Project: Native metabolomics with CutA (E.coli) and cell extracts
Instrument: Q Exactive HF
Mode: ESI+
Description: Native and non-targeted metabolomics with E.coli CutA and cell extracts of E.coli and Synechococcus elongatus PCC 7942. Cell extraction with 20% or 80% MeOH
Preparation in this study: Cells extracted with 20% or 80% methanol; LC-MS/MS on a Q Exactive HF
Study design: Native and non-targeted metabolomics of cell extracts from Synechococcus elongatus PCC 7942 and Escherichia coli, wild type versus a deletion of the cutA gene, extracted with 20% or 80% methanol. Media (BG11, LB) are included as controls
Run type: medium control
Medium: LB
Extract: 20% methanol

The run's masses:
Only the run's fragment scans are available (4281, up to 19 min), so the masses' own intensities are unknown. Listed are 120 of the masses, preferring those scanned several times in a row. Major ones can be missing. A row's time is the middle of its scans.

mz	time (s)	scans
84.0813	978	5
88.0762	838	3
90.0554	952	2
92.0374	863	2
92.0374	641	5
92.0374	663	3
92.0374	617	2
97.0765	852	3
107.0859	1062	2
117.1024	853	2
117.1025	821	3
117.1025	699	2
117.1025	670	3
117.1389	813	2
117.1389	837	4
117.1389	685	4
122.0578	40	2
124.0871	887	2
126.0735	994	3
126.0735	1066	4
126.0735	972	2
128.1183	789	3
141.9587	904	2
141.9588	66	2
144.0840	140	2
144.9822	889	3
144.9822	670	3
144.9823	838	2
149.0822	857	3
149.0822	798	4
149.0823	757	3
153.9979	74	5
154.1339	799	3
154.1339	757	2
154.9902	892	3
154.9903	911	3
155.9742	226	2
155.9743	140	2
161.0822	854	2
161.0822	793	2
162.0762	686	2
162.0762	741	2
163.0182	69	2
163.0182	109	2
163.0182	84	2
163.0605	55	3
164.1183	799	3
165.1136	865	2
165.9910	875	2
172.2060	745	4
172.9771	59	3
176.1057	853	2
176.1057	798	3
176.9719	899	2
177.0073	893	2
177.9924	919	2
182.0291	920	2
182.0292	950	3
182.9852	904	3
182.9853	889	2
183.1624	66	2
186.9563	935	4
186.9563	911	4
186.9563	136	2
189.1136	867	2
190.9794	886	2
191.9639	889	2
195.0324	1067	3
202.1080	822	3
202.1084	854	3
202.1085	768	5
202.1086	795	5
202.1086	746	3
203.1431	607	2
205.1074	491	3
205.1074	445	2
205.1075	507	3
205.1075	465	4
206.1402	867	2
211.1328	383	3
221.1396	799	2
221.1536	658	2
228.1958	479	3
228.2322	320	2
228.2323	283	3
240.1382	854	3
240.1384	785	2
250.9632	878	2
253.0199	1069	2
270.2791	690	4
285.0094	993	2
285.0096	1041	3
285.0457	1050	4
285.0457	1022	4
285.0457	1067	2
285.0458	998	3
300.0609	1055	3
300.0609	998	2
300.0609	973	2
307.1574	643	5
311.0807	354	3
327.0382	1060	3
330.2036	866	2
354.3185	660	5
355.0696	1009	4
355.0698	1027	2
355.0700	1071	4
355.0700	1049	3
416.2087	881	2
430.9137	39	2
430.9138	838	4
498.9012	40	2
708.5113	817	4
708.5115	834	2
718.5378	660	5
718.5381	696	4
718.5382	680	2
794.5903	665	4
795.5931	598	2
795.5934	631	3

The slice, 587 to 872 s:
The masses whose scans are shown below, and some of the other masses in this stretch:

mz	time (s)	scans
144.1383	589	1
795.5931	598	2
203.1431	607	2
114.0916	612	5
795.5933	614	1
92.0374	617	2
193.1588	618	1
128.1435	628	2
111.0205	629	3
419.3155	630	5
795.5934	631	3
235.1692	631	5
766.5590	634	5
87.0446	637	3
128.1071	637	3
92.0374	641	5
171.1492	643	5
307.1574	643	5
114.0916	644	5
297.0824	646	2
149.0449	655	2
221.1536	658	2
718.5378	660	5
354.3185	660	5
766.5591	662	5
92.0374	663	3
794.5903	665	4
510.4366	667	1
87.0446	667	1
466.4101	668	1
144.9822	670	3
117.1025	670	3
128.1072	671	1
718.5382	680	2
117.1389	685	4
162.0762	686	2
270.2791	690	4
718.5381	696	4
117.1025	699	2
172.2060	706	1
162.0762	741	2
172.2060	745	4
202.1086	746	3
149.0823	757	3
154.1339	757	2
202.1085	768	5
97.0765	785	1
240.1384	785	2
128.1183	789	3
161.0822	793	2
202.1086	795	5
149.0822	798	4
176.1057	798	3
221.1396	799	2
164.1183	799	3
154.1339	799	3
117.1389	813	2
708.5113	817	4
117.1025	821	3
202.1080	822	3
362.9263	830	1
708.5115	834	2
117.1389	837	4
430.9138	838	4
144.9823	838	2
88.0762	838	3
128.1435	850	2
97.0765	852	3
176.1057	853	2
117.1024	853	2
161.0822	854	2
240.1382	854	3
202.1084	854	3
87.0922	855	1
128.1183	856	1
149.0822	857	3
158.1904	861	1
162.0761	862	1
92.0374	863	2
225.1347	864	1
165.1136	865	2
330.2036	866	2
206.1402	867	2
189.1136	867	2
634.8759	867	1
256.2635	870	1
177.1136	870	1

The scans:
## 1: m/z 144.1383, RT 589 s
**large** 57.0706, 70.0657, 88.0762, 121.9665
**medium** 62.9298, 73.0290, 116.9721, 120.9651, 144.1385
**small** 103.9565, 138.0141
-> Tentative composition C8H18NO+. The call may need more than this one scan. Estimated probability 0.82.
Peak assignments: 144.1385 C8H18NO+ (precursor); 88.0762 C4H10NO+ (loss of C4H8); 70.0657 C4H8N+ (loss of C4H10O); 57.0706 C4H9+ (loss of C4H9NO)

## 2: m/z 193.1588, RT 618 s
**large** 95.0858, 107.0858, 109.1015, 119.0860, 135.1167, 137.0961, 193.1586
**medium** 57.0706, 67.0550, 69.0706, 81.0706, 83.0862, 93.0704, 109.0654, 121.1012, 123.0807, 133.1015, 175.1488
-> Likely formula C13H20O ([M+H]+, ion C13H21O+). Estimated probability 0.80.
Structure candidates for C13H20O [M+H]+, most likely first: 0.29 beta-ionone, CC(=O)C=CC1=C(C)CCCC1(C)C; 0.04 2-methyl-3-(2,6,6-trimethylcyclohex-2-en-1-yl)prop-2-enal, CC(C=O)=CC1C(C)=CCCC1(C)C; 0.04 3a,6-dimethyl-6a-propan-2-yl-3,4-dihydro-1H-pentalen-2-one, CC1=CCC2(C)CC(=O)CC12C(C)C; 0.03 CC(C)=C1CCC2(C)CC(=O)CC12C; 0.60 none of these
Peak assignments: 193.1586 C13H21O+ (precursor); 175.1488 C13H19+ (loss of H2O); 137.0961 C9H13O+ (loss of C4H8); 135.1167 C10H15+ (loss of C3H6O); 133.1015 C10H13+ (loss of C3H8O); 123.0807 C8H11O+ (loss of C5H10); 121.1012 C9H13+ (loss of C4H8O); 119.0860 C9H11+ (loss of C4H10O); 109.1015 C8H13+ (loss of C5H8O); 109.0654 C7H9O+ (loss of C6H12); 107.0858 C8H11+ (loss of C5H10O); 95.0858 C7H11+ (loss of C6H10O); 93.0704 C7H9+; 83.0862 C6H11+; 81.0706 C6H9+; 69.0706 C5H9+; 67.0550 C5H7+; 57.0706 C4H9+

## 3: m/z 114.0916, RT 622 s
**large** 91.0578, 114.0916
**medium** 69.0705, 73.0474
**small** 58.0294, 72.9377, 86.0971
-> Likely formula C6H11NO ([M+H]+, ion C6H12NO+).

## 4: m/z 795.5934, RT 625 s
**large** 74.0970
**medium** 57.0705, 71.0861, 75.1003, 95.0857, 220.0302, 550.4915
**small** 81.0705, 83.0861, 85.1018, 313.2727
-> By mass alone: 95.0857 C7H11+, 74.0970 C4H12N+, 71.0861 C5H11+. Formula: undetermined. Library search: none.

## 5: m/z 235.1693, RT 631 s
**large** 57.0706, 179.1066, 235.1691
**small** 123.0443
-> [M+H]+ of C15H22O2, probably 3,5-Ditert-butyl-4-hydroxybenzaldehyde, CC(C)(C)c1cc(C=O)cc(C(C)(C)C)c1O. Estimated probability 0.72.
Structure candidates for C15H22O2 [M+H]+, most likely first: 0.72 3,5-Ditert-butyl-4-hydroxybenzaldehyde, CC(C)(C)c1cc(C=O)cc(C(C)(C)C)c1O; 0.06 3,5-Di-tert-butylsalicylaldehyde, CC(C)(C)c1cc(C=O)c(O)c(C(C)(C)C)c1; 0.22 none of these
Peak assignments: 235.1691 C15H23O2+ (precursor); 179.1066 C11H15O2+ (loss of C4H8); 123.0443 C7H7O2+; 57.0706 C4H9+

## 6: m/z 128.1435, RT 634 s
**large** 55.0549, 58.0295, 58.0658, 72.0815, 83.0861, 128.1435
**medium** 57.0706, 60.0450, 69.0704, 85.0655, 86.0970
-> Likely formula C8H17N ([M+H]+, ion C8H18N+). Estimated probability 0.90. Likely class: Organonitrogen compounds.
Structure candidates for C8H17N [M+H]+, most likely first: 0.10 N-ethylhex-2-en-1-amine, CCCC=CCNCC; 0.08 N,N,4-trimethylpent-3-en-1-amine, CC(C)=CCCN(C)C; 0.82 none of these
Peak assignments: 128.1435 C8H18N+ (precursor); 86.0970 C5H12N+ (loss of C3H6); 83.0861 C6H11+ (loss of C2H7N); 72.0815 C4H10N+ (loss of C4H8); 69.0704 C5H9+ (loss of C3H9N); 58.0658 C3H8N+ (loss of C5H10); 57.0706 C4H9+ (loss of C4H9N); 55.0549 C4H7+ (loss of C4H11N)

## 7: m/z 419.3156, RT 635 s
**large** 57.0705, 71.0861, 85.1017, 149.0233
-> By mass alone: 149.0233 C8H5O3+, 85.1017 C6H13+, 71.0861 C5H11+. Commonly read as 149.0233 (phthalate), though other structures fit. Formula: undetermined. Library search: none.

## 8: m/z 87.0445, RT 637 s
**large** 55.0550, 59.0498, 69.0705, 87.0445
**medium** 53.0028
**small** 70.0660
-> Precursor loses CO to 59.0498. Formula: undetermined. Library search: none.

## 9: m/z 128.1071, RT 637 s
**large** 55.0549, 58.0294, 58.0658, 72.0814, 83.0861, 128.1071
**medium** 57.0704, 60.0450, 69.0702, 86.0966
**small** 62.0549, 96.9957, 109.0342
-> Likely formula C7H13NO ([M+H]+, ion C7H14NO+). Estimated probability 0.73.
Peak assignments: 128.1071 C7H14NO+ (precursor); 86.0966 C5H12N+ (loss of C2H2O); 83.0861 C6H11+ (loss of CH3NO); 72.0814 C4H10N+ (loss of C3H4O); 69.0702 C5H9+ (loss of C2H5NO); 60.0450 C2H6NO+ (loss of C5H8); 58.0658 C3H8N+ (loss of C4H6O); 58.0294 C2H4NO+ (loss of C5H10); 57.0704 C4H9+ (loss of C3H5NO); 55.0549 C4H7+ (loss of C3H7NO)

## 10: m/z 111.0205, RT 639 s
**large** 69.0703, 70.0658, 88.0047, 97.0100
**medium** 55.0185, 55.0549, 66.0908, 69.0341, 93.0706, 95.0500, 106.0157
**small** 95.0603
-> Formula: undetermined. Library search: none.

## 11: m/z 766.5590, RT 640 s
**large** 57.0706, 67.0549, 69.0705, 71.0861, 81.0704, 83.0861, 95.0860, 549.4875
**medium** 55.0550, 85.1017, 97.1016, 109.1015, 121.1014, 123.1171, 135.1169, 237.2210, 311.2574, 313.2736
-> Tentative composition C40H81NO10P+. Estimated probability 0.67.
Peak assignments: 549.4875 C35H65O4+; 313.2736 C19H37O3+; 237.2210 C16H29O+; 135.1169 C10H15+; 123.1171 C9H15+; 121.1014 C9H13+; 109.1015 C8H13+; 97.1016 C7H13+; 95.0860 C7H11+; 85.1017 C6H13+; 83.0861 C6H11+; 81.0704 C6H9+; 71.0861 C5H11+; 69.0705 C5H9+; 67.0549 C5H7+; 57.0706 C4H9+; 55.0550 C4H7+

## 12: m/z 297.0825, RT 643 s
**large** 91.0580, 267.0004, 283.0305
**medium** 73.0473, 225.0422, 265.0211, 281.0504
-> Probably not a sample metabolite as such: iron adduct ion, FeC10H25O4S+. Estimated probability 0.68.

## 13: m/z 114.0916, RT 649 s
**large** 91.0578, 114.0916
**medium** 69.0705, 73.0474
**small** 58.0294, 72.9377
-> Likely formula C6H11NO ([M+H]+, ion C6H12NO+).

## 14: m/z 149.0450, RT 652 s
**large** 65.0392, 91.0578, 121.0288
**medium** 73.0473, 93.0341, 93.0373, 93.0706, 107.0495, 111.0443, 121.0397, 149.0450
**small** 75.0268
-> By mass alone: 111.0443 C6H7O2+. Formula: undetermined. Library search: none.

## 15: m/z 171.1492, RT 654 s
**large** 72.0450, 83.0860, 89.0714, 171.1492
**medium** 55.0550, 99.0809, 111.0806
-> Likely formula C9H18N2O ([M+H]+, ion C9H19N2O+). Estimated probability 0.89.
Structure candidates for C9H18N2O [M+H]+, most likely first: 0.28 3-Cyclohexyl-1,1-dimethylurea, CN(C)C(=O)NC1CCCCC1; 0.72 none of these
Peak assignments: 171.1492 C9H19N2O+ (precursor); 111.0806 C7H11O+ (loss of C2H8N2); 99.0809 C6H11O+ (loss of C3H8N2); 89.0714 C3H9N2O+ (loss of C6H10); 83.0860 C6H11+ (loss of C3H8N2O); 72.0450 C3H6NO+ (loss of C6H13N); 55.0550 C4H7+

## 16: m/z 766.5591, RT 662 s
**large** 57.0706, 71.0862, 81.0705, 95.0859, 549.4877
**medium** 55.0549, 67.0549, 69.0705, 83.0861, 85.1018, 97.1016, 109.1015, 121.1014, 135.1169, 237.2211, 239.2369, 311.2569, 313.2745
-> Tentative composition C40H81NO10P+. Estimated probability 0.67.
Peak assignments: 549.4877 C35H65O4+; 313.2745 C19H37O3+; 239.2369 C16H31O+; 237.2211 C16H29O+; 135.1169 C10H15+; 121.1014 C9H13+; 109.1015 C8H13+; 97.1016 C7H13+; 95.0859 C7H11+; 85.1018 C6H13+; 83.0861 C6H11+; 81.0705 C6H9+; 71.0862 C5H11+; 69.0705 C5H9+; 67.0549 C5H7+; 57.0706 C4H9+; 55.0549 C4H7+

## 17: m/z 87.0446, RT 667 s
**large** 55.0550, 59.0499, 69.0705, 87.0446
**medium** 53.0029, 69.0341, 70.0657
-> Precursor loses CO to 59.0499. Formula: undetermined. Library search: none.

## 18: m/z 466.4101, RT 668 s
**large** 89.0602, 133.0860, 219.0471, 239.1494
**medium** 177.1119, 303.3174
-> Likely formula C25H52O6 ([M+NH4]+, ion C25H56NO6+). A better scan would help confirm this. Estimated probability 0.83.
Structure candidates for C25H52O6 [M+NH4]+, most likely first: 0.24 CCCCCCCCCCCCCCCOCCOCCOCCOCCOCCO; 0.05 CCCCCCCCCCCCCC(C)OCCOCCOCCOCCOCCO (in silico); 0.71 none of these
Peak assignments: 239.1494 C10H23O6+

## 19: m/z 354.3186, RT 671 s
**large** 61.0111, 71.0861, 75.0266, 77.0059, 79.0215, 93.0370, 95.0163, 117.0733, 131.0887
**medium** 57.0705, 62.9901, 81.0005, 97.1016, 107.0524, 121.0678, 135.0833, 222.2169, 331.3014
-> By mass alone: 97.1016 C7H13+, 71.0861 C5H11+, 57.0705 C4H9+. Formula: undetermined. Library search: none.

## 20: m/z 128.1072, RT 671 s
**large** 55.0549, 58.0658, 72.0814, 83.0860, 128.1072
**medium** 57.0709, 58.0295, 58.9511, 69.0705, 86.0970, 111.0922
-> Likely formula C7H13NO ([M+H]+, ion C7H14NO+). Estimated probability 0.73.
Peak assignments: 128.1072 C7H14NO+ (precursor); 86.0970 C5H12N+ (loss of C2H2O); 83.0860 C6H11+ (loss of CH3NO); 72.0814 C4H10N+ (loss of C3H4O); 69.0705 C5H9+ (loss of C2H5NO); 58.0658 C3H8N+ (loss of C4H6O); 58.0295 C2H4NO+ (loss of C5H10); 57.0709 C4H9+ (loss of C3H5NO); 55.0549 C4H7+ (loss of C3H7NO)

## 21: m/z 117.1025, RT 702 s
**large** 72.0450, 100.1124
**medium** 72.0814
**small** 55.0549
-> Likely formula C5H12N2O ([M+H]+, ion C5H13N2O+). Estimated probability 0.87.
Peak assignments: 72.0814 C4H10N+ (loss of CH3NO); 72.0450 C3H6NO+ (loss of C2H7N); 55.0549 C4H7+ (loss of CH6N2O)

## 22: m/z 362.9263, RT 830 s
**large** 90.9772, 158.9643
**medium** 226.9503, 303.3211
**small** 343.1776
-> Reads as salt cluster ion. Estimated probability 0.80.

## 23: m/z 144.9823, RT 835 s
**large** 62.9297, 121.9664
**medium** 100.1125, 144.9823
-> Reads as inorganic or metal-containing ion. Estimated probability 0.80.

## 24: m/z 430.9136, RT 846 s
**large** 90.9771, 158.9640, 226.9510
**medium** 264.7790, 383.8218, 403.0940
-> Reads as salt cluster ion. Estimated probability 0.84.

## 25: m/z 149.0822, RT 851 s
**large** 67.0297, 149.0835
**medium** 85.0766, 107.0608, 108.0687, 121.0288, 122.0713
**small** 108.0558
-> Likely formula C7H8N4 ([M+H]+, ion C7H9N4+). Estimated probability 0.88.
Structure candidates for C7H8N4 [M+H]+, most likely first: 0.15 (2,6-dimethylpyrimidin-4-yl)cyanamide, Cc1cc(NC#N)nc(C)n1; 0.10 5,7-dimethyl-[1,2,4]triazolo[1,5-a]pyrimidine, Cc1cc(C)n2ncnc2n1; 0.05 5,7-dimethyl-[1,2,4]triazolo[4,3-c]pyrimidine, Cc1cc2nncn2c(C)n1; 0.03 5,7-Dimethyl-[1,2,4]triazolo[4,3-a]pyrimidine, Cc1cc(C)n2cnnc2n1; 0.67 none of these
Peak assignments: 149.0835 C7H9N4+ (precursor); 122.0713 C6H8N3+ (loss of HCN); 108.0687 C6H8N2+•; 108.0558 C5H6N3+ (loss of C2H3N); 107.0608 C6H7N2+ (loss of CH2N2); 67.0297 C3H3N2+ (loss of C4H6N2)

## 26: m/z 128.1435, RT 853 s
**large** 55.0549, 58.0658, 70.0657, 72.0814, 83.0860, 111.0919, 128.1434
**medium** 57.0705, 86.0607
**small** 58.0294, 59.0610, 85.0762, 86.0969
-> Likely formula C8H17N ([M+H]+, ion C8H18N+). Estimated probability 0.90. Likely class: Organonitrogen compounds.
Structure candidates for C8H17N [M+H]+, most likely first: 0.10 N-ethylhex-2-en-1-amine, CCCC=CCNCC; 0.08 N,N,4-trimethylpent-3-en-1-amine, CC(C)=CCCN(C)C; 0.82 none of these
Peak assignments: 128.1434 C8H18N+ (precursor); 86.0969 C5H12N+ (loss of C3H6); 83.0860 C6H11+ (loss of C2H7N); 72.0814 C4H10N+ (loss of C4H8); 70.0657 C4H8N+ (loss of C4H10); 58.0658 C3H8N+ (loss of C5H10); 57.0705 C4H9+ (loss of C4H9N); 55.0549 C4H7+ (loss of C4H11N)

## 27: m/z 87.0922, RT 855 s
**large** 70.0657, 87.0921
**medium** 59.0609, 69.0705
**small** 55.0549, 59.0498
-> Likely formula C4H10N2 ([M+H]+, ion C4H11N2+). Estimated probability 0.75.
Peak assignments: 87.0921 C4H11N2+ (precursor); 70.0657 C4H8N+ (loss of NH3); 59.0609 C2H7N2+ (loss of C2H4)

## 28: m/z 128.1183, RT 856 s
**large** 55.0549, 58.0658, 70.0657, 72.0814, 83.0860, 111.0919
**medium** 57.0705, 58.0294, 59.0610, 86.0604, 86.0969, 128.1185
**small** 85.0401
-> Likely formula C6H13N3 ([M+H]+, ion C6H14N3+). Estimated probability 0.89.
Peak assignments: 128.1185 C6H14N3+ (precursor); 111.0919 C6H11N2+ (loss of NH3); 86.0969 C5H12N+ (loss of CH2N2); 72.0814 C4H10N+ (loss of C2H4N2); 70.0657 C4H8N+ (loss of C2H6N2); 59.0610 C2H7N2+ (loss of C4H7N); 58.0658 C3H8N+ (loss of C3H6N2); 57.0705 C4H9+ (loss of C2H5N3); 55.0549 C4H7+ (loss of C2H7N3)

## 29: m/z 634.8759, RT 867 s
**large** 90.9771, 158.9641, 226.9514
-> Reads as salt cluster ion. Estimated probability 0.80.

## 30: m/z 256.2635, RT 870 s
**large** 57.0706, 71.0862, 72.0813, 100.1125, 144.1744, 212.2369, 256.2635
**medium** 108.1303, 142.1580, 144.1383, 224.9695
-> Likely formula C16H33NO ([M+H]+, ion C16H34NO+). Estimated probability 0.79.
Peak assignments: 256.2635 C16H34NO+ (precursor); 212.2369 C14H30N+ (loss of C2H4O); 144.1744 C9H22N+; 144.1383 C8H18NO+; 100.1125 C6H14N+; 72.0813 C4H10N+; 71.0862 C5H11+; 57.0706 C4H9+

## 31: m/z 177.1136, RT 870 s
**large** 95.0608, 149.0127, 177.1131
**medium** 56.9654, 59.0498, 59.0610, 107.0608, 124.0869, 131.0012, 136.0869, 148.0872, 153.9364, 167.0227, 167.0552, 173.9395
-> Likely formula C9H12N4 ([M+H]+, ion C9H13N4+). Estimated probability 0.74.
Structure candidates for C9H12N4 [M+H]+, most likely first: 0.07 Nc1ccc(N2C=CNCC2)cn1 (in silico); 0.06 3-[bis(2-cyanoethyl)amino]propanenitrile, N#CCCN(CCC#N)CCC#N; 0.05 Nc1ccnc(N2C=CNCC2)c1 (in silico); 0.82 none of these
Peak assignments: 177.1131 C9H13N4+ (precursor); 148.0872 C8H10N3+ (loss of CH3N); 136.0869 C7H10N3+ (loss of C2H3N); 124.0869 C6H10N3+ (loss of C3H3N); 107.0608 C6H7N2+ (loss of C3H6N2); 95.0608 C5H7N2+ (loss of C4H6N2); 59.0610 C2H7N2+

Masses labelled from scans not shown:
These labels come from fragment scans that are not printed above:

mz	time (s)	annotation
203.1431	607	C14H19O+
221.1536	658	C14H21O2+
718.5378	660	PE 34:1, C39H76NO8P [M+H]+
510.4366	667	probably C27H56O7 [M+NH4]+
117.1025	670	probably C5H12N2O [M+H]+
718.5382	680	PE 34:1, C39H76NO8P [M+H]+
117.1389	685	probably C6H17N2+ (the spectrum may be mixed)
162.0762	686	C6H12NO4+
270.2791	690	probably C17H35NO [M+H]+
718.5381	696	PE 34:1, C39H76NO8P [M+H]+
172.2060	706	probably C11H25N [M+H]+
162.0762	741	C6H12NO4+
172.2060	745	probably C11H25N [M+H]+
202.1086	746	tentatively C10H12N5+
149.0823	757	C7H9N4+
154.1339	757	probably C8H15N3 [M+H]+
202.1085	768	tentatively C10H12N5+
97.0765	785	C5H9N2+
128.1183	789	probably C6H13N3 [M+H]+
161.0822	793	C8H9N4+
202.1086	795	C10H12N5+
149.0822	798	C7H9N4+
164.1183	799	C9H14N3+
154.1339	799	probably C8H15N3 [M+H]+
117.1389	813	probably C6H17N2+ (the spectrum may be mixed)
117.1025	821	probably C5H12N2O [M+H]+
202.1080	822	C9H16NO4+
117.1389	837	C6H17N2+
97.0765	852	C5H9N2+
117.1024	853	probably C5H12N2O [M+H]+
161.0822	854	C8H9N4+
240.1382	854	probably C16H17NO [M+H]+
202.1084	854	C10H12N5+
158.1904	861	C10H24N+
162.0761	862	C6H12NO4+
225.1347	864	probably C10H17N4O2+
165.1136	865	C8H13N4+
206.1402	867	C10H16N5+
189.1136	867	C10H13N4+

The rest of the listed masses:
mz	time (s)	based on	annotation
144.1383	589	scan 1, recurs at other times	tentatively C8H18NO+ (perhaps background, or a peak's tail)
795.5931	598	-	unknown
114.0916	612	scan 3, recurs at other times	probably C6H11NO [M+H]+ (perhaps background, or a peak's tail)
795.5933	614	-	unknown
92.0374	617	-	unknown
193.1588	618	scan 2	probably C13H20O [M+H]+
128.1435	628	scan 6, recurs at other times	probably C8H17N [M+H]+ (perhaps background, or a peak's tail)
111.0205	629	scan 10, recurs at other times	unknown (perhaps background, or a peak's tail)
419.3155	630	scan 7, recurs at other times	unknown (perhaps background, or a peak's tail)
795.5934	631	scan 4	unknown
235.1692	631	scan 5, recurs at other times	likely 3,5-Ditert-butyl-4-hydroxybenzaldehyde, C15H22O2 [M+H]+, usually a lab contaminant (perhaps background, or a peak's tail)
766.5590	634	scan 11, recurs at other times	tentatively C40H81NO10P+ (perhaps background, or a peak's tail)
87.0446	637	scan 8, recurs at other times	unknown (perhaps background, or a peak's tail)
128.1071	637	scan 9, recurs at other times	probably C7H13NO [M+H]+ (perhaps background, or a peak's tail)
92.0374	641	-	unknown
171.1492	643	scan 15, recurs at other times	probably C9H18N2O [M+H]+ (perhaps background, or a peak's tail)
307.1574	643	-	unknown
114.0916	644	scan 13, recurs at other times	probably C6H11NO [M+H]+ (perhaps background, or a peak's tail)
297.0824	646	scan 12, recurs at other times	probably an iron adduct ion (perhaps background, or a peak's tail)
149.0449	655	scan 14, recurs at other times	unknown (perhaps background, or a peak's tail)
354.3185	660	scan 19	unknown
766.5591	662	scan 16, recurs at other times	tentatively C40H81NO10P+ (perhaps background, or a peak's tail)
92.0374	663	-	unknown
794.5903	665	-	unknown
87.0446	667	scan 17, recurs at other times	unknown (perhaps background, or a peak's tail)
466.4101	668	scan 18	probably C25H52O6 [M+NH4]+
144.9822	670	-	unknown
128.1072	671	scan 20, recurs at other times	probably C7H13NO [M+H]+ (perhaps background, or a peak's tail)
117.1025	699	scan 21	probably C5H12N2O [M+H]+
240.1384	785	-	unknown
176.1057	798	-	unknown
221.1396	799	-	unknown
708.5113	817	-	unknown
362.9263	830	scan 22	probably a salt cluster ion
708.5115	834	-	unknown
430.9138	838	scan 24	probably a salt cluster ion
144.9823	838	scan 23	probably an inorganic or metal-containing ion
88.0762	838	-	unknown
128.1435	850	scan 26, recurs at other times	probably C8H17N [M+H]+ (perhaps background, or a peak's tail)
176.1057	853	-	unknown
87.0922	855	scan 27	probably C4H10N2 [M+H]+
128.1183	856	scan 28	probably C6H13N3 [M+H]+
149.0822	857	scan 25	probably C7H8N4 [M+H]+
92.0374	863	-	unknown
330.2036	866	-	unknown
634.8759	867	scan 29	probably a salt cluster ion
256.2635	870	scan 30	probably C16H33NO [M+H]+
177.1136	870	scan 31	probably C9H12N4 [M+H]+